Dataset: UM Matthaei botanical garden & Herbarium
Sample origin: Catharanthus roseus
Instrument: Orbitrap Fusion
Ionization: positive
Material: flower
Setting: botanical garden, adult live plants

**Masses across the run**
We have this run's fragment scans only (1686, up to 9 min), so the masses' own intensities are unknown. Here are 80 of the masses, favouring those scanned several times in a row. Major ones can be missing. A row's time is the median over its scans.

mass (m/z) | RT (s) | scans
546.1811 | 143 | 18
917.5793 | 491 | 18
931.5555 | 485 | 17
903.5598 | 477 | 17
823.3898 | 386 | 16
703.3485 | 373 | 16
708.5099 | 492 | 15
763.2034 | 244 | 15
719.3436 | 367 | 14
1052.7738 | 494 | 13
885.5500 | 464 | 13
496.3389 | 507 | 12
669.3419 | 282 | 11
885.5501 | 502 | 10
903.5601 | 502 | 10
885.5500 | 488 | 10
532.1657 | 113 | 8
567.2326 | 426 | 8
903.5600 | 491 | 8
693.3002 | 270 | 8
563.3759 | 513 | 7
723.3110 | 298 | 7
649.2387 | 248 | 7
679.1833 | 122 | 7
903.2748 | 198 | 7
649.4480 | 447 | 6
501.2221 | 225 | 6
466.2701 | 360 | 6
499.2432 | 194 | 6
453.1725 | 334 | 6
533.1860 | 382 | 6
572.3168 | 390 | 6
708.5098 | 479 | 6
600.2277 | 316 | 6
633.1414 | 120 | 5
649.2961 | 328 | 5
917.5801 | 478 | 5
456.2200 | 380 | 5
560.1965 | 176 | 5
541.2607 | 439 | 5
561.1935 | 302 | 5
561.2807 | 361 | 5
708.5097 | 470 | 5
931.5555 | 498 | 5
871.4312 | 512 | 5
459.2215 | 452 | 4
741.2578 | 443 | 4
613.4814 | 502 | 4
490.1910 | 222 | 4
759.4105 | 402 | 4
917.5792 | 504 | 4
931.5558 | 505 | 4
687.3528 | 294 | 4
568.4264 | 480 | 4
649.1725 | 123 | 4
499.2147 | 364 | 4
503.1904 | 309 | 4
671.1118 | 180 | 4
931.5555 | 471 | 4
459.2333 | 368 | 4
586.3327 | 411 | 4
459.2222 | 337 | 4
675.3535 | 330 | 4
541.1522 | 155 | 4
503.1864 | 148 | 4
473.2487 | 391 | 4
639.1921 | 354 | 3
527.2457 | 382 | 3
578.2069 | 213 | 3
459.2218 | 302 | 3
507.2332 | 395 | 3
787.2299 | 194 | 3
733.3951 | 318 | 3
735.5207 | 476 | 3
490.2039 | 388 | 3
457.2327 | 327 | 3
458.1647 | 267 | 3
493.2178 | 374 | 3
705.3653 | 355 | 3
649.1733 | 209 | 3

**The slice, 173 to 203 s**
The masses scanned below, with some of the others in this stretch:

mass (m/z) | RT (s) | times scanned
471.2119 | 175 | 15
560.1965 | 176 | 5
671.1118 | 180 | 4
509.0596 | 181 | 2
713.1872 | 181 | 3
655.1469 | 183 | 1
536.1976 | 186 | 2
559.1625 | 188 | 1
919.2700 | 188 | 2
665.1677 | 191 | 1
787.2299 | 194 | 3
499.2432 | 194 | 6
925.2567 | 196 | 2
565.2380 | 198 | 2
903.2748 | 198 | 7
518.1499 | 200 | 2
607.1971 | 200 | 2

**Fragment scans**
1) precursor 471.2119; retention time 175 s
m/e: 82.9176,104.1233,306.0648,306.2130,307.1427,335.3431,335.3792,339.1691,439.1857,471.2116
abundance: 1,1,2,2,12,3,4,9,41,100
Likely formula C25H30N2O7 ([M+H]+, ion C25H31N2O7+). Confidence 0.98. Likely class: Strychnos alkaloids.
Possible structures for C25H30N2O7 [M+H]+ (probability):
CC=C1CN2CCC34C(=C(C(=O)OC)C1CC23)Nc1c(OC2OCC(O)C(O)C2O)cccc14 (0.16)
not listed (0.84)

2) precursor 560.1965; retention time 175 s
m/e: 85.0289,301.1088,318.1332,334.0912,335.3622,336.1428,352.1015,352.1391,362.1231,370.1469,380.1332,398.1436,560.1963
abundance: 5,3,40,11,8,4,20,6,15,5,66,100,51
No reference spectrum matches. Formula candidates: C24H34NO14+ 0.88. Losses from the precursor: C6H10O5 to 398.1436, C6H12O6 to 380.1332.

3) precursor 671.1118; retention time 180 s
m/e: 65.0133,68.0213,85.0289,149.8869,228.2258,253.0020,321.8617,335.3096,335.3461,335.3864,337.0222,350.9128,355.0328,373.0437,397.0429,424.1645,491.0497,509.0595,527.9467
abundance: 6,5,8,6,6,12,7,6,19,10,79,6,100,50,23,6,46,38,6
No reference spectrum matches. Formula: undetermined. Losses from the precursor: C6H10O5 to 509.0595, C6H12O6 to 491.0497. Fragments with one fitting formula: 85.0289 C4H5O2+.

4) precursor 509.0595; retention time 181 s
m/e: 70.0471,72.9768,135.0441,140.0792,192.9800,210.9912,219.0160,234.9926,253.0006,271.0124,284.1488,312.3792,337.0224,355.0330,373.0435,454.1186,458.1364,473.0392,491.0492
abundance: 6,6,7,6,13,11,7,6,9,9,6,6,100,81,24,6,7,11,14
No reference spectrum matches. Formula candidates: C18H21O15S+ 0.14. Losses from the precursor: H2O to 491.0492, 2 H2O to 473.0392.

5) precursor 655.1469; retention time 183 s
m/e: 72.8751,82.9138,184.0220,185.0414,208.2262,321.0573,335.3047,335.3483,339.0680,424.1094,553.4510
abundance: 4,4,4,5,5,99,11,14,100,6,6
Fragments: 339.0680 C13H16NaO9+, 321.0573 C13H14NaO8+, 185.0414 C6H10NaO5+. Best ion formula, uncertain: C26H32NaO18+. Confidence 0.89. Likely class: Benzene and substituted derivatives.

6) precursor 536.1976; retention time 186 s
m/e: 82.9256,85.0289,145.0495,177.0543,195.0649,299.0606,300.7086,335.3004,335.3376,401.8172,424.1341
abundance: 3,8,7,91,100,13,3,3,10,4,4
Likely formula C22H30O14 ([M+NH4]+, ion C22H34NO14+). Confidence 0.95. Likely class: Organooxygen compounds.
Possible structures for C22H30O14 [M+NH4]+ (probability):
COc1cc(C=CC(=O)O)ccc1OC1OC(COC2OC(CO)C(O)C(O)C2O)C(O)C(O)C1O (in silico) (0.07)
COc1cc(C=CC(=O)O)ccc1OC1OC(CO)C(OC2OC(CO)C(O)C(O)C2O)C(O)C1O (0.04)
COc1cc(C=CC(=O)O)ccc1OC1OC(CO)C(O)C(O)C1OC1OC(CO)C(O)C(O)C1O (in silico) (0.03)
not listed (0.86)

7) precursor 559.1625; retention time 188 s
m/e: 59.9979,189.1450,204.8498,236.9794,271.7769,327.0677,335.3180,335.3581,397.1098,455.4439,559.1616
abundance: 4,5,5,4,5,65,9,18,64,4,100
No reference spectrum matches. Formula candidates: C22H32NaO15+ 0.09. Losses from the precursor: C6H10O5 to 397.1098.

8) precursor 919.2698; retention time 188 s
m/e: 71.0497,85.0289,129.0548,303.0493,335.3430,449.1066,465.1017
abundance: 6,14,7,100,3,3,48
Likely formula C39H50O25 ([M+H]+, ion C39H51O25+). Confidence 0.98. Likely class: Flavonoids.
Possible structures for C39H50O25 [M+H]+ (probability):
CC1OC(OCC2OC(Oc3c(-c4ccc(O)c(O)c4)oc4cc(OC5OC(CO)C(O)C(O)C5O)cc(O)c4c3=O)C(OC3OC(C)C(O)C(O)C3O)C(O)C2O)C(O)C(O)C1O (0.24)
Quercetin 3-(glucosyl-(1->4)-rhamnoside) 7-rutinoside, CC1OC(OCC2OC(Oc3cc(O)c4c(=O)c(OC5OC(C)C(OC6OC(CO)C(O)C(O)C6O)C(O)C5O)c(-c5ccc(O)c(O)c5)oc4c3)C(O)C(O)C2O)C(O)C(O)C1O (0.14)
CC1OC(OCC2OC(OC3C(Oc4c(-c5ccc(O)c(O)c5)oc5cc(OC6OC(C)C(O)C(O)C6O)cc(O)c5c4=O)OC(CO)C(O)C3O)C(O)C(O)C2O)C(O)C(O)C1O (0.06)
not listed (0.56)

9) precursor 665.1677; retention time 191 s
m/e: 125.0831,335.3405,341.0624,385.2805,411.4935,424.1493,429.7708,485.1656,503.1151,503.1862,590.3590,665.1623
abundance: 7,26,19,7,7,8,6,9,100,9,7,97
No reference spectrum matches. Formula: undetermined. Losses from the precursor: C6H10O5 to 503.1151, C12H20O10 to 341.0624.

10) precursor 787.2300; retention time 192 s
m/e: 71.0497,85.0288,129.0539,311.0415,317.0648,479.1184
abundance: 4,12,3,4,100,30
Likely formula C34H42O21 ([M+H]+, ion C34H43O21+). Confidence 0.99. Likely class: Flavonoids.
Possible structures for C34H42O21 [M+H]+ (probability):
COc1cc(-c2oc3cc(OC4OC(CO)C(O)C(O)C4O)cc(O)c3c(=O)c2OC2OC(COC3OC(C)C(O)C(O)C3O)C(O)C(O)C2O)ccc1O (0.12)
COc1cc(-c2oc3cc(OC4OC(CO)C(O)C(O)C4O)cc(O)c3c(=O)c2OC2OC(CO)C(O)C(O)C2OC2OC(C)C(O)C(O)C2O)ccc1O (0.06)
COc1cc(-c2oc3cc(OC4OC(COC5OC(C)C(O)C(O)C5O)C(O)C(O)C4O)cc(O)c3c(=O)c2OC2OC(CO)C(O)C(O)C2O)ccc1O (0.05)
COc1ccc(-c2oc3cc(OC4OC(CO)C(O)C(O)C4O)cc(O)c3c(=O)c2OC2OC(COC3OC(C)C(O)C(O)C3O)C(O)C(O)C2O)cc1O (0.05)
not listed (0.72)

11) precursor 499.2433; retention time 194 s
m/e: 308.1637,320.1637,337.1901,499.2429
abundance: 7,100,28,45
Fragments: 337.1901 C21H25N2O2+, 320.1637 C21H22NO2+. Likely formula C27H34N2O7 ([M+H]+, ion C27H35N2O7+). Confidence 0.99.

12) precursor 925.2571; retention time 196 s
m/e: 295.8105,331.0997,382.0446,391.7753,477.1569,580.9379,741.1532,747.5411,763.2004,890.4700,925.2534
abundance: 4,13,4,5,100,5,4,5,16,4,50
Fragment formulas: 477.1569 C18H30NaO13+, 331.0997 C12H20NaO9+. [M+Na]+ of C39H50O24; a weak lead is CC1OC(OCC2OC(Oc3c(-c4ccc(O)cc4)oc4cc(OC5OC(CO)C(O)C(O)C5O)cc(O)c4c3=O)C(OC3OC(C)C(O)C(O)C3O)C(O)C2O)C(O)C(O)C1O or something close to it. Confidence 0.53. Likely class: Flavonoids.
Possible structures for C39H50O24 [M+Na]+ (probability):
CC1OC(OCC2OC(Oc3c(-c4ccc(O)cc4)oc4cc(OC5OC(CO)C(O)C(O)C5O)cc(O)c4c3=O)C(OC3OC(C)C(O)C(O)C3O)C(O)C2O)C(O)C(O)C1O (0.13)
CC1OC(OC2C(C)OC(OCC3OC(Oc4c(-c5ccc(O)cc5)oc5cc(OC6OC(CO)C(O)C(O)C6O)cc(O)c5c4=O)C(O)C(O)C3O)C(O)C2O)C(O)C(O)C1O (in silico) (0.03)
not listed (0.84)

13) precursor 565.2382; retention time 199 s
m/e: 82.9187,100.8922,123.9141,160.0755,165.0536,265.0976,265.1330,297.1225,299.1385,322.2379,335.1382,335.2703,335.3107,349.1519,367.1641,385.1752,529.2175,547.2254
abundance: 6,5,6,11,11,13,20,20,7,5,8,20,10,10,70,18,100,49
Best ion formula, uncertain: C27H37N2O11+. Confidence 0.71.

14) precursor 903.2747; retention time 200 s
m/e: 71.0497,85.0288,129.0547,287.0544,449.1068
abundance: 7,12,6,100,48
Comes out with scan 12, and together they fit one molecule, C39H50O24, as [M+Na]+ there and [M+H]+ here. Going by this scan only: Fragment formulas: 449.1068 C21H21O11+, 287.0544 C15H11O6+, 85.0288 C4H5O2+, 71.0497 C4H7O+. Level 2: C39H50O24 | [M+H]+ | c1(=O)c(OC2OC(COC3OC(C)C(O)C(O)C3O)C(O)C(O)C2O)c(-c2ccc(O)cc2)oc2cc(OC3OC(CO)C(O)C(O)C3OC3OC(C)C(O)C(O)C3O)cc(O)c12 A positional isomer or stereoisomer could give the same spectrum. Class: Flavonoids.

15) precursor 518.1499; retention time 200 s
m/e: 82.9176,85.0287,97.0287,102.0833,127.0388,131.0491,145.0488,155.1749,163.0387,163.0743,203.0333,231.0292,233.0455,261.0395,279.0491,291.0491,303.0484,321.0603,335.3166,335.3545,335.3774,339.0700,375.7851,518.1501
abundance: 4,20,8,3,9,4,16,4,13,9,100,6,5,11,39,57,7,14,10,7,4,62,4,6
Likely formula C21H24O14 ([M+NH4]+, ion C21H28NO14+). Confidence 0.98.

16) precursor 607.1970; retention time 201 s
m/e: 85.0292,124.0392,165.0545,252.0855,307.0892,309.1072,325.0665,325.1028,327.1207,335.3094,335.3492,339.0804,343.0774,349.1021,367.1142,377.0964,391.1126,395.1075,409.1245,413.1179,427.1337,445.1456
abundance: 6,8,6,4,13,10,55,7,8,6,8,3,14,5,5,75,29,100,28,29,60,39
Best ion formula, uncertain: C27H36NaO14+. A better scan would help confirm this.

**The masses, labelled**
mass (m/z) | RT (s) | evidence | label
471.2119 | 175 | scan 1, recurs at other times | probably C25H30N2O7 [M+H]+ (perhaps background, or a peak's tail)
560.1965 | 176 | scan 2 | no label
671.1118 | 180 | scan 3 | no label
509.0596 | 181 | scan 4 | no label
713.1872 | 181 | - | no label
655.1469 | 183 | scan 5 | tentatively C26H32NaO18+
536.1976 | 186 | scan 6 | probably C22H30O14 [M+NH4]+
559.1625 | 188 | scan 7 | no label
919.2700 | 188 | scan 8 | probably C39H50O25 [M+H]+
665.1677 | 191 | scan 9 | no label
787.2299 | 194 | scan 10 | probably C34H42O21 [M+H]+
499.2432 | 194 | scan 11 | probably C27H34N2O7 [M+H]+
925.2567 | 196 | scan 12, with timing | tentatively CC1OC(OCC2OC(Oc3c(-c4ccc(O)cc4)oc4cc(OC5OC(CO)C(O)C(O)C5O)cc(O)c4c3=O)C(OC3OC(C)C(O)C(O)C3O)C(O)C2O)C(O)C(O)C1O or an isomer, C39H50O24 [M+Na]+, though it may just be [M+Na]+ of the molecule that gives 903.2748 (C39H50O24)
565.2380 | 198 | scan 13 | tentatively C27H37N2O11+
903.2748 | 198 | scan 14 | putatively CC1OC(OCC2OC(Oc3c(-c4ccc(O)cc4)oc4cc(OC5OC(CO)C(O)C(O)C5OC5OC(C)C(O)C(O)C5O)cc(O)c4c3=O)C(O)C(O)C2O)C(O)C(O)C1O or an isomer, C39H50O24 [M+H]+
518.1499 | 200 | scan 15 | probably C21H24O14 [M+NH4]+
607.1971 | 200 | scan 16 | tentatively C27H36NaO14+